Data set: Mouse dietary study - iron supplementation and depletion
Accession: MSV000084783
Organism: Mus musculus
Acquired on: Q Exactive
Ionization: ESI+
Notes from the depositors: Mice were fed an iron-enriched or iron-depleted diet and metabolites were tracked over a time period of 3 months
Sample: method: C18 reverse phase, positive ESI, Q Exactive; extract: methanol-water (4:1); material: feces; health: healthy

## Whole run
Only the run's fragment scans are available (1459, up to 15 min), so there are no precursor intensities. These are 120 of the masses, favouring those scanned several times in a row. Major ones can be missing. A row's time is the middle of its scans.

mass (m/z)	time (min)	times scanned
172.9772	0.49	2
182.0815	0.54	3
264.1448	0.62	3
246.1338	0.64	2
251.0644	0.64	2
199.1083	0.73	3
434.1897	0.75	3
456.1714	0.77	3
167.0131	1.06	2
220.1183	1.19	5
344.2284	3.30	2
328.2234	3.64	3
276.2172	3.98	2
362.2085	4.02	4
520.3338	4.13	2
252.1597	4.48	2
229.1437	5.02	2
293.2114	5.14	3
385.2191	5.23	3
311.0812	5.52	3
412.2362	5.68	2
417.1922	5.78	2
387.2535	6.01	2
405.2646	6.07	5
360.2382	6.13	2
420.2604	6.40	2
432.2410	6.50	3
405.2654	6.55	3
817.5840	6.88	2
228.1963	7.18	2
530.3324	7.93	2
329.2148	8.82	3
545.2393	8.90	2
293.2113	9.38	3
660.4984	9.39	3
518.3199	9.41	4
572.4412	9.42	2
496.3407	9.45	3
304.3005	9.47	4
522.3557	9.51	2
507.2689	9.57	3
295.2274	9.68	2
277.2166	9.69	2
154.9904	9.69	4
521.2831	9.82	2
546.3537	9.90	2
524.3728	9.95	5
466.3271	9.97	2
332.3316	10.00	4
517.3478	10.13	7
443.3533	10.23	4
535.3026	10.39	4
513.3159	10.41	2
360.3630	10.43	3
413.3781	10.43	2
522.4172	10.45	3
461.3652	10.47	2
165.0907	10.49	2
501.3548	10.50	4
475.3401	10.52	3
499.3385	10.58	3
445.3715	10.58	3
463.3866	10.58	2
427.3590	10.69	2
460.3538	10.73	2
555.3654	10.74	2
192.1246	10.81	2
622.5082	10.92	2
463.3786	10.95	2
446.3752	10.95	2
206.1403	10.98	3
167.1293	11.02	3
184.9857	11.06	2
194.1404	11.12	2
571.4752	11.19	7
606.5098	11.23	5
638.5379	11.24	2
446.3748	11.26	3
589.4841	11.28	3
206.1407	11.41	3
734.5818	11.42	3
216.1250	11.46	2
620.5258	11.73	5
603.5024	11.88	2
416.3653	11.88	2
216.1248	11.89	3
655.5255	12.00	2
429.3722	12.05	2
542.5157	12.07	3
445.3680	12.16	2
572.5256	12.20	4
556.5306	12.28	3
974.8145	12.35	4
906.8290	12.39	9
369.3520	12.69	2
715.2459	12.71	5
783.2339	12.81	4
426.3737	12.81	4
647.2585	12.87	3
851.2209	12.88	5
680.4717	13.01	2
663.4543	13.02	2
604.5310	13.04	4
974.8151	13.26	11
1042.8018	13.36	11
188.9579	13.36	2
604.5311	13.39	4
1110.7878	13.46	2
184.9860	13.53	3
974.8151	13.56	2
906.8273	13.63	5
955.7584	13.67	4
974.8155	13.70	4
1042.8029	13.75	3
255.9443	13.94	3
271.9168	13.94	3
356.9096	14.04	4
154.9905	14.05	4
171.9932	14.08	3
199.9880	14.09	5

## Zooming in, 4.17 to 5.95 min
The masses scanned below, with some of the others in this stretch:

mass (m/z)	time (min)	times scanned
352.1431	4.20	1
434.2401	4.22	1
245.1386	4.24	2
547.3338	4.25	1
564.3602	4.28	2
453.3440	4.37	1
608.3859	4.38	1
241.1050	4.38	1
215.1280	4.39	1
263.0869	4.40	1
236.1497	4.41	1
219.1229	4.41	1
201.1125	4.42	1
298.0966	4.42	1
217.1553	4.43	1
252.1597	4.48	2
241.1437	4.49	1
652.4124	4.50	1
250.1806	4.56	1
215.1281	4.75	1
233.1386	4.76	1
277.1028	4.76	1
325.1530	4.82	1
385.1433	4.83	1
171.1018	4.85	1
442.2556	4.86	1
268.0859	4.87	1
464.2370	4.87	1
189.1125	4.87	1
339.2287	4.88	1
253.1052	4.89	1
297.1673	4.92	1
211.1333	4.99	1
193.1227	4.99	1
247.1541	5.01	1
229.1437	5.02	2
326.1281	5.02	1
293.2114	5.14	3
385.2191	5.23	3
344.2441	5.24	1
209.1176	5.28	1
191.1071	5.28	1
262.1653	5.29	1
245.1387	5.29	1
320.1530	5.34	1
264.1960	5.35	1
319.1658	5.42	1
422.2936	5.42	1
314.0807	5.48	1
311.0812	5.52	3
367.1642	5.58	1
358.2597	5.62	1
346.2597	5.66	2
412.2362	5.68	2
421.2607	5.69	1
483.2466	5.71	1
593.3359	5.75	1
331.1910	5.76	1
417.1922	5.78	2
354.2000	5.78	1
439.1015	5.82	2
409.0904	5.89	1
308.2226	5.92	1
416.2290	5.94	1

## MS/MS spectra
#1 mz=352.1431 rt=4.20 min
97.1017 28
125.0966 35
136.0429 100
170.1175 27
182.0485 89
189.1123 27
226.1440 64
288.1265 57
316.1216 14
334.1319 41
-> C14H26NO7S+; most likely C14H25NO7S as [M+H]+. No structure assigned. (p = 1.00). Class: Carboxylic acids and derivatives.
Possible structures for C14H25NO7S [M+H]+ (probability):
  CS(=O)(=O)CCC(NC(=O)CCCCCCCC(=O)O)C(=O)O (in silico), p=22%
  not listed, p=78%
Assigned peaks:
  m/z 97.1017 C7H13+
  m/z 125.0966 C8H13O+
  m/z 136.0429 C4H10NO2S+
  m/z 170.1175 C9H16NO2+
  m/z 182.0485 C5H12NO4S+
  m/z 189.1123 C9H17O4+
  m/z 226.1440 C12H20NO3+
  m/z 288.1265 C13H22NO4S+
  m/z 316.1216 C14H22NO5S+
  m/z 334.1319 C14H24NO6S+

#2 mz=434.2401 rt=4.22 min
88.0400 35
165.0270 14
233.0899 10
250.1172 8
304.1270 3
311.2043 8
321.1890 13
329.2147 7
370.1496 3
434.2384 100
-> Low-mass fragments fit 88.0400 C3H6NO2+.

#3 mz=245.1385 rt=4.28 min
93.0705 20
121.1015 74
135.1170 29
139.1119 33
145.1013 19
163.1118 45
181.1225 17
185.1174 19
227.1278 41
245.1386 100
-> C12H21O5+; most likely C12H20O5 as [M+H]+. No structure assigned. (p = 0.93).
Possible structures for C12H20O5 [M+H]+ (probability):
  Pandangolide 1a, CC1CCCCCC(O)C(=O)C(O)CC(=O)O1, p=9%
  6-[5-(carboxymethyl)oxolan-2-yl]hexanoic acid, O=C(O)CCCCCC1CCC(CC(=O)O)O1, p=5%
  O=C(O)CCCCCCCC1OC(=O)CC1O, p=3%
  not listed, p=83%
Assigned peaks:
  m/z 93.0705 C7H9+
  m/z 121.1015 C9H13+
  m/z 135.1170 C10H15+
  m/z 139.1119 C9H15O+
  m/z 145.1013 C11H13+
  m/z 163.1118 C11H15O+
  m/z 181.1225 C11H17O2+
  m/z 185.1174 C10H17O3+
  m/z 227.1278 C12H19O4+
  m/z 245.1386 precursor

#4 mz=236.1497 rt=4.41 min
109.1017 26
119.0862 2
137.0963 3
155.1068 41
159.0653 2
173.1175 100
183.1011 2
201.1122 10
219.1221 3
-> The ion is C10H22NO5+. (p = 1.00).
Assigned peaks:
  m/z 109.1017 C8H13+
  m/z 155.1068 C9H15O2+
  m/z 173.1175 C9H17O3+
  m/z 201.1122 C10H17O4+

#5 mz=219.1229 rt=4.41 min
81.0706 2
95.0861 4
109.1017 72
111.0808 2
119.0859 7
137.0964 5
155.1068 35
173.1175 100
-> C10H19O5+; most likely C10H18O5 as [M+H]+. No structure assigned. (p = 0.99).
Possible structures for C10H18O5 [M+H]+ (probability):
  2-Hydroxydecanedioic acid, O=C(O)CCCCCCCC(O)C(=O)O, p=44%
  not listed, p=56%
Assigned peaks:
  m/z 109.1017 C8H13+
  m/z 119.0859 C9H11+
  m/z 137.0964 C9H13O+
  m/z 155.1068 C9H15O2+
  m/z 173.1175 C9H17O3+

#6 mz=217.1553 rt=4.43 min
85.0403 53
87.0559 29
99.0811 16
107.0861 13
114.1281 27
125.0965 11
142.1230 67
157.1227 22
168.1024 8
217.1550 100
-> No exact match. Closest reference: prima-1, O=C1C2CCN(CC2)C1(CO)CO ([M+NH4]+ 203.1390), shifted by +14.0157 (+CH2). Ion C10H21N2O3+, neutral C10H17NO3. The formula is firmer than the structure.
Assigned peaks:
  m/z 85.0403 C3H5N2O+
  m/z 87.0559 C3H7N2O+
  m/z 99.0811 C6H11O+
  m/z 107.0861 C8H11+
  m/z 114.1281 C7H16N+
  m/z 125.0965 C8H13O+
  m/z 142.1230 C8H16NO+
  m/z 157.1227 C9H17O2+
  m/z 168.1024 C9H14NO2+
  m/z 217.1550 precursor

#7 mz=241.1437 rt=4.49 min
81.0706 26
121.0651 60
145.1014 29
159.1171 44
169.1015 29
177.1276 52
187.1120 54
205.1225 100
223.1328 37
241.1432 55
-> C13H21O4+; most likely C13H20O4 as [M+H]+. No structure assigned. (p = 0.80).
Assigned peaks:
  m/z 81.0706 C6H9+
  m/z 121.0651 C8H9O+
  m/z 145.1014 C11H13+
  m/z 159.1171 C12H15+
  m/z 169.1015 C13H13+
  m/z 177.1276 C12H17O+
  m/z 187.1120 C13H15O+
  m/z 205.1225 C13H17O2+
  m/z 223.1328 C13H19O3+
  m/z 241.1432 precursor

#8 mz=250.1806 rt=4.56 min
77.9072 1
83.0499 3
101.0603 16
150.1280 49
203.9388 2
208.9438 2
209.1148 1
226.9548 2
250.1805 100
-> The ion is C15H24NO2+. (p = 1.00).
Assigned peaks:
  m/z 83.0499 C5H7O+
  m/z 101.0603 C5H9O2+
  m/z 150.1280 C10H16N+
  m/z 250.1805 precursor

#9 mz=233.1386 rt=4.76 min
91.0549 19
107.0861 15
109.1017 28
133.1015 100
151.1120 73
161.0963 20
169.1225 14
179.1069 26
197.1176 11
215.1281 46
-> Level 3: related to the [M+H]+ ion of Hydroxysebacic acid, O=C(O)CCCCCCC(O)CC(=O)O, with +CH2 (+14.0157 Da). Ion C11H21O5+, neutral C11H20O5. Reads as one more CH2 (methylated form or homolog). The scaffold is a hypothesis.
Assigned peaks:
  m/z 91.0549 C7H7+
  m/z 107.0861 C8H11+
  m/z 109.1017 C8H13+
  m/z 133.1015 C10H13+
  m/z 151.1120 C10H15O+
  m/z 161.0963 C11H13O+
  m/z 169.1225 C10H17O2+
  m/z 179.1069 C11H15O2+
  m/z 197.1176 C11H17O3+
  m/z 215.1281 C11H19O4+

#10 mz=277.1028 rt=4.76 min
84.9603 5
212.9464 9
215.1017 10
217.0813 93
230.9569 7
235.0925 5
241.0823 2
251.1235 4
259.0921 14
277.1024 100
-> Comes out with scan 9, and together they fit one molecule, C11H20O5, as [M+H]+ there and [M+2Na-H]+ here. Without that clue: Precursor loses H2O to 259.0921, C2H4O2 to 217.0813. Formula candidates: C12H22O3PS+ 0.15.

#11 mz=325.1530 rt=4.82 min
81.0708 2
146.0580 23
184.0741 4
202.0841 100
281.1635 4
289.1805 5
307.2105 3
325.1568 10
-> C17H22N2NaO3+; most likely C17H22N2O3 as [M+Na]+. No structure assigned. (p = 0.71).
Assigned peaks:
  m/z 146.0580 C7H9NNaO+
  m/z 202.0841 C10H13NNaO2+
  m/z 281.1635 C16H22N2NaO+
  m/z 325.1568 precursor

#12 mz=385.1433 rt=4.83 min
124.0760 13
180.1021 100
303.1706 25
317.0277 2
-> Formula candidates: C17H25N2O6S+ 0.59. If right, neutral C17H24N2O6S, [M+H]+. If C17H25N2O6S+: assigned ions: 303.1706 C17H23N2O3+, 180.1021 C10H14NO2+, 124.0760 C7H10NO+.

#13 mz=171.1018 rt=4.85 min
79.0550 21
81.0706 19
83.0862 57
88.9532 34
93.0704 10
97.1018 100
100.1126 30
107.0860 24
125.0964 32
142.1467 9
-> The ion is C9H15O3+. (p = 1.00).
Possible structures (probability):
  Azelaic acid, O=C(O)CCCCCCCC(=O)O as [M+H-H2O]+, p=21%
  oxecane-2,10-dione, O=C1CCCCCCCC(=O)O1 as [M+H]+, p=6%
  not listed, p=73%
Assigned peaks:
  m/z 79.0550 C6H7+
  m/z 81.0706 C6H9+
  m/z 83.0862 C6H11+
  m/z 93.0704 C7H9+
  m/z 97.1018 C7H13+
  m/z 107.0860 C8H11+
  m/z 125.0964 C8H13O+

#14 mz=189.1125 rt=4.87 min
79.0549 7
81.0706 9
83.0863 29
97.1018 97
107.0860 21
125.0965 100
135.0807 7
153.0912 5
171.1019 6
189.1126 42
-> C9H16O4, seen as [M+H]+. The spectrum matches Azelaic acid, C(=O)(O)CCCCCCCC(=O)O (MSI level 2). No standard was run, so an isomer is possible.
Assigned peaks:
  m/z 79.0549 C6H7+
  m/z 81.0706 C6H9+
  m/z 83.0863 C6H11+
  m/z 97.1018 C7H13+
  m/z 107.0860 C8H11+
  m/z 125.0965 C8H13O+
  m/z 135.0807 C9H11O+
  m/z 153.0912 C9H13O2+
  m/z 171.1019 C9H15O3+
  m/z 189.1126 precursor

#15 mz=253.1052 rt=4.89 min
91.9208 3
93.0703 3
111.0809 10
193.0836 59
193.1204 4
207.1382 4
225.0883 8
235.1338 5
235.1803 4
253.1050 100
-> C11H18NaO5+; most likely C11H18O5 as [M+Na]+. No structure assigned. (p = 0.96).
Assigned peaks:
  m/z 93.0703 C7H9+
  m/z 111.0809 C7H11O+
  m/z 193.0836 C9H14NaO3+
  m/z 253.1050 precursor

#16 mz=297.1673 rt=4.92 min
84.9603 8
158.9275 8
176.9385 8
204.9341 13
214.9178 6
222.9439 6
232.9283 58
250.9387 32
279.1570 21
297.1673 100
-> Reads as inorganic or metal-containing ion. (p = 0.80)

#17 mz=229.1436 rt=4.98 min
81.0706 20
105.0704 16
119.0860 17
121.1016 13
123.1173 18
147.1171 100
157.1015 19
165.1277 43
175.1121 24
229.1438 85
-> Tentative: FA 12:2;O2 (C12H20O4, [M+H]+).
Assigned peaks:
  m/z 81.0706 C6H9+
  m/z 105.0704 C8H9+
  m/z 119.0860 C9H11+
  m/z 121.1016 C9H13+
  m/z 123.1173 C9H15+
  m/z 147.1171 C11H15+
  m/z 157.1015 C12H13+
  m/z 165.1277 C11H17O+
  m/z 175.1121 C12H15O+
  m/z 229.1438 precursor

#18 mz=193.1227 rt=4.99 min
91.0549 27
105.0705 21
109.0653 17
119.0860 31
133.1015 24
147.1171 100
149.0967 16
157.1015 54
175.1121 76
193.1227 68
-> Elutes with scan 17, and the two masses fit one molecule, C12H20O4, as [M+H]+ there and [M+H-2H2O]+ here. That would make the ion C12H17O2+.
Assigned peaks:
  m/z 91.0549 C7H7+
  m/z 105.0705 C8H9+
  m/z 109.0653 C7H9O+
  m/z 119.0860 C9H11+
  m/z 133.1015 C10H13+
  m/z 147.1171 C11H15+
  m/z 149.0967 C10H13O+
  m/z 157.1015 C12H13+
  m/z 175.1121 C12H15O+
  m/z 193.1227 precursor

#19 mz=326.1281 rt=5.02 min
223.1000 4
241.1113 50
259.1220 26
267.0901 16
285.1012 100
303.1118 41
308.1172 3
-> Reads as metal adduct ion. (p = 0.54)

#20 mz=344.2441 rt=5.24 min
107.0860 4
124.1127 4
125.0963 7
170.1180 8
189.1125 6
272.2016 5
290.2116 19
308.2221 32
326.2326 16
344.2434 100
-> The ion is C18H34NO5+. (p = 0.99).
Assigned peaks:
  m/z 107.0860 C8H11+
  m/z 124.1127 C8H14N+
  m/z 125.0963 C8H13O+
  m/z 170.1180 C9H16NO2+
  m/z 189.1125 C9H17O4+
  m/z 272.2016 C18H26NO+
  m/z 290.2116 C18H28NO2+
  m/z 308.2221 C18H30NO3+
  m/z 326.2326 C18H32NO4+
  m/z 344.2434 precursor

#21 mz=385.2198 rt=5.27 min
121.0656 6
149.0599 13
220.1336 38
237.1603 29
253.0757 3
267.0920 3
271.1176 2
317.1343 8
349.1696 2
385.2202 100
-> The ion is C18H34NaO7+. Another ion of the same compound would help confirm this.

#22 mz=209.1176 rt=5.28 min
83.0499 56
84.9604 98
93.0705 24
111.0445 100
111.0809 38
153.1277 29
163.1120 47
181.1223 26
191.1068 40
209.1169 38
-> The ion is C12H17O3+. May be an in-source fragment. (p = 1.00).
Assigned peaks:
  m/z 83.0499 C5H7O+
  m/z 93.0705 C7H9+
  m/z 111.0445 C6H7O2+
  m/z 111.0809 C7H11O+
  m/z 153.1277 C10H17O+
  m/z 163.1120 C11H15O+
  m/z 181.1223 C11H17O2+
  m/z 191.1068 C12H15O2+
  m/z 209.1169 precursor

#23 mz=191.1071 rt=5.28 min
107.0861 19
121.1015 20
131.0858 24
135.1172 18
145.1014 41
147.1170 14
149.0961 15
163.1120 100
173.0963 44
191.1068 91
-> The ion is C12H15O2+. May be an in-source fragment. (p = 1.00).
Assigned peaks:
  m/z 107.0861 C8H11+
  m/z 121.1015 C9H13+
  m/z 131.0858 C10H11+
  m/z 135.1172 C10H15+
  m/z 145.1014 C11H13+
  m/z 147.1170 C11H15+
  m/z 149.0961 C10H13O+
  m/z 163.1120 C11H15O+
  m/z 173.0963 C12H13O+
  m/z 191.1068 precursor

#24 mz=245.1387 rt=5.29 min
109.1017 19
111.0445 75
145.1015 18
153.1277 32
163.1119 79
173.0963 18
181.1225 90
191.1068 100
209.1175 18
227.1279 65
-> C12H21O5+; most likely C12H20O5 as [M+H]+. No structure assigned. (p = 0.98).
Possible structures for C12H20O5 [M+H]+ (probability):
  4-Oxododecanedioic acid, O=C(O)CCCCCCCC(=O)CCC(=O)O, p=18%
  not listed, p=82%
Assigned peaks:
  m/z 109.1017 C8H13+
  m/z 111.0445 C6H7O2+
  m/z 145.1015 C11H13+
  m/z 153.1277 C10H17O+
  m/z 163.1119 C11H15O+
  m/z 173.0963 C12H13O+
  m/z 181.1225 C11H17O2+
  m/z 191.1068 C12H15O2+
  m/z 209.1175 C12H17O3+
  m/z 227.1279 C12H19O4+

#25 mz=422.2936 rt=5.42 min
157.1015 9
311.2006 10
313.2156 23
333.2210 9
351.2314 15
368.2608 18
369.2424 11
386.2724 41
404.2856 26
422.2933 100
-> Precursor loses 2 H2O to 386.2724. Low-mass fragments fit 157.1015 C12H13+.

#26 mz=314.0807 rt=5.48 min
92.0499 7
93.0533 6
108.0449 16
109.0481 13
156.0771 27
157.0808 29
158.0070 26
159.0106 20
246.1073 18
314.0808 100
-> Low-mass fragments fit 156.0771 C6H10N3O2+, 108.0449 C6H6NO+, 92.0499 C6H6N+.

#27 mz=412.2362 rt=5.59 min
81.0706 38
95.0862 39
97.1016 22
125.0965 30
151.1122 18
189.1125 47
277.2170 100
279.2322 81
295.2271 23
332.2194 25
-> Tentative composition C18H38NO7S+. (p = 0.72).
Assigned peaks:
  m/z 81.0706 C6H9+
  m/z 95.0862 C7H11+
  m/z 97.1016 C7H13+
  m/z 125.0965 C8H13O+
  m/z 151.1122 C10H15O+
  m/z 189.1125 C9H17O4+

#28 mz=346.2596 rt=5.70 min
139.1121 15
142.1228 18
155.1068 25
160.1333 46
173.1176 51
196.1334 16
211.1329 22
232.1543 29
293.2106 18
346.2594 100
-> C18H36NO5+; most likely C18H35NO5 as [M+H]+. No structure assigned. (p = 0.87).
Assigned peaks:
  m/z 139.1121 C9H15O+
  m/z 142.1228 C8H16NO+
  m/z 155.1068 C9H15O2+
  m/z 160.1333 C8H18NO2+
  m/z 173.1176 C9H17O3+
  m/z 232.1543 C11H22NO4+
  m/z 346.2594 precursor

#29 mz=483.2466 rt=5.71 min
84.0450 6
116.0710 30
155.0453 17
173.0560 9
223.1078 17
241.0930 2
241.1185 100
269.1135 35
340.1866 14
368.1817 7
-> Low-mass fragments fit 173.0560 C6H9N2O4+, 155.0453 C6H7N2O3+, 116.0710 C5H10NO2+, 84.0450 C4H6NO+.

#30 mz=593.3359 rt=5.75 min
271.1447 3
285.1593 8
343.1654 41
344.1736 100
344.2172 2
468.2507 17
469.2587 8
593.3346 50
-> C33H45N4O6+; most likely C33H44N4O6 as [M+H]+. No structure assigned. (p = 0.73). Class: Tetrapyrroles and derivatives.
Possible structures for C33H44N4O6 [M+H]+ (probability):
  CCC1=C(C)C(Cc2[nH]c(C=C3N=C(CC4NC(=O)C(C)C4CC)C(C)=C3CCC(=O)O)c(CCC(=O)O)c2C)NC1=O (in silico), p=16%
  not listed, p=84%
Assigned peaks:
  m/z 343.1654 C19H23N2O4+
  m/z 344.1736 C19H24N2O4+•
  m/z 468.2507 C26H34N3O5+
  m/z 593.3346 precursor

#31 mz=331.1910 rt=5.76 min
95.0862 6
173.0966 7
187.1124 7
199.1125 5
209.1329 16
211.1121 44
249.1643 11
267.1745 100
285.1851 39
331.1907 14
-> Tentatively 15-Hydroxy-7-oxodehydroabietic acid, CC(C)(O)c1ccc2c(c1)C(=O)CC1C(C)(C(=O)O)CCCC21C or a related isomer (C20H26O4, [M+H]+). (p = 0.66).
Possible structures for C20H26O4 [M+H]+ (probability):
  15-Hydroxy-7-oxodehydroabietic acid, CC(C)(O)c1ccc2c(c1)C(=O)CC1C(C)(C(=O)O)CCCC21C, p=24%
  C=C(CO)c1ccc2c(c1)C(O)CC1C(C)(C(=O)O)CCCC21C, p=12%
  not listed, p=64%
Assigned peaks:
  m/z 95.0862 C7H11+
  m/z 173.0966 C12H13O+
  m/z 187.1124 C13H15O+
  m/z 199.1125 C14H15O+
  m/z 209.1329 C16H17+
  m/z 211.1121 C15H15O+
  m/z 249.1643 C19H21+
  m/z 267.1745 C19H23O+
  m/z 285.1851 C19H25O2+
  m/z 331.1907 precursor

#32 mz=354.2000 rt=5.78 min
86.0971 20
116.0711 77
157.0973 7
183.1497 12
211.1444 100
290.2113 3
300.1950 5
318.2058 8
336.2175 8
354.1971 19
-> C17H28N3O5+; most likely C17H27N3O5 as [M+H]+. No structure assigned. (p = 0.74).
Assigned peaks:
  m/z 86.0971 C5H12N+
  m/z 116.0711 C5H10NO2+
  m/z 157.0973 C7H13N2O2+
  m/z 183.1497 C10H19N2O+
  m/z 211.1444 C11H19N2O2+

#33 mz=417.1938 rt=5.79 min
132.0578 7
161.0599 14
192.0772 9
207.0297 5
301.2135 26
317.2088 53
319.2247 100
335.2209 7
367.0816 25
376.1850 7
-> Tentative composition C18H34NaO7S+. (p = 0.66).
Possible structures for C18H34O7S [M+Na]+ (probability):
  8-(3-octyloxiran-2-yl)-8-sulfooctaneperoxoic acid, CCCCCCCCC1OC1C(CCCCCCC(=O)OO)S(=O)(=O)O, p=8%
  9-(3-heptyloxiran-2-yl)-9-sulfononaneperoxoic acid, CCCCCCCC1OC1C(CCCCCCCC(=O)OO)S(=O)(=O)O, p=7%
  10-hydroxy-11-(3-pentyloxiran-2-yl)-9-sulfoundecanoic acid, CCCCCC1OC1CC(O)C(CCCCCCCC(=O)O)S(=O)(=O)O, p=6%
  not listed, p=79%
Assigned peaks:
  m/z 161.0599 C10H9O2+
  m/z 319.2247 C18H32NaO3+
  m/z 335.2209 C18H32NaO4+

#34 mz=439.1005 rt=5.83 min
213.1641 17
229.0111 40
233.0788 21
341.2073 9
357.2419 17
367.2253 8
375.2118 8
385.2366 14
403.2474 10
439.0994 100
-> Tentatively Cleomiscosin C, COc1cc(C2Oc3c(OC)cc4ccc(=O)oc4c3OC2CO)cc(OC)c1O or a related isomer (C21H20O9, [M+Na]+).

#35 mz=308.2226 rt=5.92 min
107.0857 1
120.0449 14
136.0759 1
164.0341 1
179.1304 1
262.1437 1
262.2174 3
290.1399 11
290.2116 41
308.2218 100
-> Tentatively CCCCCCCCCCCNc1cc(C(=O)O)ccc1O or a related isomer (C18H29NO3, [M+H]+). (p = 0.57).
Possible structures for C18H29NO3 [M+H]+ (probability):
  CCCCCCCCCCCNc1cc(C(=O)O)ccc1O, p=35%
  12-(4-hydroxyanilino)dodecanoic acid, O=C(O)CCCCCCCCCCCNc1ccc(O)cc1, p=16%
  O=C(O)CC1(CN2CC3(CCCCC3)CC2=O)CCCCC1, p=8%
  4-(11-hydroxyundecylamino)benzoic acid, O=C(O)c1ccc(NCCCCCCCCCCCO)cc1, p=7%
  not listed, p=34%
Assigned peaks:
  m/z 120.0449 C7H6NO+
  m/z 262.2174 C17H28NO+
  m/z 290.2116 C18H28NO2+
  m/z 308.2218 precursor

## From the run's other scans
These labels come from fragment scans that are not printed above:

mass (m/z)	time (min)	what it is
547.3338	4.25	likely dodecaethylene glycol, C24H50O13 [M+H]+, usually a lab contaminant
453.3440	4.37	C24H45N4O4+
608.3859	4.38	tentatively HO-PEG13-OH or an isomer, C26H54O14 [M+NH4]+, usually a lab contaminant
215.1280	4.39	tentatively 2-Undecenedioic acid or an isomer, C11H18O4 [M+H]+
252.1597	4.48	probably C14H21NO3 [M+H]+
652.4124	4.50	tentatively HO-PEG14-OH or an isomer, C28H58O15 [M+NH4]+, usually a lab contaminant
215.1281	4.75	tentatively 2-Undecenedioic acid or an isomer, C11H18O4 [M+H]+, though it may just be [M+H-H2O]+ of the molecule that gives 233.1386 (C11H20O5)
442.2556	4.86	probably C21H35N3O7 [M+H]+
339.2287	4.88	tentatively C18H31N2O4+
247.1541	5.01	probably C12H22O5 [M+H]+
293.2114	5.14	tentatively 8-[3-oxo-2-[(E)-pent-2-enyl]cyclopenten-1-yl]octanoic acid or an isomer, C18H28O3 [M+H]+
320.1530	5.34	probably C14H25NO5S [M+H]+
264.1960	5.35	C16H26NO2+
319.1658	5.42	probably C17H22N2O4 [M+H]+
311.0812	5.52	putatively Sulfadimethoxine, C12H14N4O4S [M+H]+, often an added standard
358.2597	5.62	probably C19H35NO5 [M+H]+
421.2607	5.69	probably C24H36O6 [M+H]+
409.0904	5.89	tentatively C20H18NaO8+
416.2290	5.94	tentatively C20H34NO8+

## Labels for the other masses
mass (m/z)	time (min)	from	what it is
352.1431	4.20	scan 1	probably C14H25NO7S [M+H]+
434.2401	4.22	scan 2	not assigned
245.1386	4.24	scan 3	probably C12H20O5 [M+H]+
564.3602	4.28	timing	probably [M+NH4]+ of the molecule that gives 547.3338 (likely dodecaethylene glycol), usually a lab contaminant
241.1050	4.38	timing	probably [M+Na]+ of the molecule that gives 219.1229 (C10H18O5)
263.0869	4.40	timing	probably [M+2Na-H]+ of the molecule that gives 219.1229 (C10H18O5)
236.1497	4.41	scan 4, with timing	probably [M+NH4]+ of the molecule that gives 219.1229 (C10H18O5)
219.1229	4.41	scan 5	probably C10H18O5 [M+H]+
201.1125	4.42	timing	probably [M+H-H2O]+ of the molecule that gives 219.1229 (C10H18O5)
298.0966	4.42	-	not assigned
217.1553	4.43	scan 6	probably C10H17NO3 [M+NH4]+
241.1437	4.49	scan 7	probably C13H20O4 [M+H]+
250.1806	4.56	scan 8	C15H24NO2+
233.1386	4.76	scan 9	probably C11H20O5 [M+H]+
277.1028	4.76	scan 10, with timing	probably [M+2Na-H]+ of the molecule that gives 233.1386 (C11H20O5)
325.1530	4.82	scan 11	probably C17H22N2O3 [M+Na]+
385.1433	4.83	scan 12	not assigned
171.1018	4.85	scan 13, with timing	probably [M+H-H2O]+ of the molecule that gives 189.1125 (putatively Azelaic acid)
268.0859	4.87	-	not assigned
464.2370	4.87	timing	probably [M+Na]+ of the molecule that gives 442.2556 (C21H35N3O7)
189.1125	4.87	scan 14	putatively Azelaic acid, C9H16O4 [M+H]+
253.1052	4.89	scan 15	probably C11H18O5 [M+Na]+
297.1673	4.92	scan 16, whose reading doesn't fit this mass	not assigned
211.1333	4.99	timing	probably [M+H-H2O]+ of the molecule that gives 229.1437 (tentatively FA 12:2;O2 or an isomer)
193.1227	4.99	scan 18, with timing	probably [M+H-2H2O]+ of the molecule that gives 229.1437 (tentatively FA 12:2;O2 or an isomer)
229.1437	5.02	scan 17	tentatively FA 12:2;O2 or an isomer, C12H20O4 [M+H]+
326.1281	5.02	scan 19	probably a metal adduct ion
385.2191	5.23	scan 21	probably C18H34NaO7+
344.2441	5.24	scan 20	C18H34NO5+
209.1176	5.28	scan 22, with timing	probably [M+H-2H2O]+ of the molecule that gives 245.1387 (C12H20O5)
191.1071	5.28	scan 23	C12H15O2+
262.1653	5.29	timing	probably [M+NH4]+ of the molecule that gives 245.1387 (C12H20O5)
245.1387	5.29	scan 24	probably C12H20O5 [M+H]+
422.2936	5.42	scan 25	not assigned
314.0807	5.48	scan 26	not assigned
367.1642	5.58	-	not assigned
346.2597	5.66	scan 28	probably C18H35NO5 [M+H]+
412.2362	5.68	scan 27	tentatively C18H38NO7S+
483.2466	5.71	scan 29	not assigned
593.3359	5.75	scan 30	probably C33H44N4O6 [M+H]+
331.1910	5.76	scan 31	tentatively 15-Hydroxy-7-oxodehydroabietic acid or an isomer, C20H26O4 [M+H]+
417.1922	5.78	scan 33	tentatively C18H34NaO7S+
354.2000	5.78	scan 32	probably C17H27N3O5 [M+H]+
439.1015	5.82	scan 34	tentatively Cleomiscosin C or an isomer, C21H20O9 [M+Na]+
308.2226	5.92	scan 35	tentatively CCCCCCCCCCCNc1cc(C(=O)O)ccc1O or an isomer, C18H29NO3 [M+H]+

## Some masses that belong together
- At 4.25 min, 2 masses probably come from one molecule, likely dodecaethylene glycol (C24H50O13), usually a lab contaminant: 547.3338 [M+H]+ and 564.3602 [M+NH4]+.
- At 4.41 min, 5 masses probably come from one molecule, C10H18O5: 219.1229 [M+H]+, 241.1050 [M+Na]+, 236.1497 [M+NH4]+, 201.1125 [M+H-H2O]+ and 263.0869 [M+2Na-H]+.
- At 4.76 min, 2 masses probably come from one molecule, C11H20O5: 233.1386 [M+H]+ and 277.1028 [M+2Na-H]+.
- At 4.86 min, 2 masses probably come from one molecule, C21H35N3O7: 442.2556 [M+H]+ and 464.2370 [M+Na]+.
- At 4.87 min, 2 masses probably come from one molecule, putatively Azelaic acid (C9H16O4): 189.1125 [M+H]+ and 171.1018 [M+H-H2O]+.
- At 5.02 min, 3 masses probably come from one molecule, tentatively FA 12:2;O2 or an isomer (C12H20O4): 229.1437 [M+H]+, 211.1333 [M+H-H2O]+ and 193.1227 [M+H-2H2O]+.
- At 5.29 min, 3 masses probably come from one molecule, C12H20O5: 245.1387 [M+H]+, 262.1653 [M+NH4]+ and 209.1176 [M+H-2H2O]+.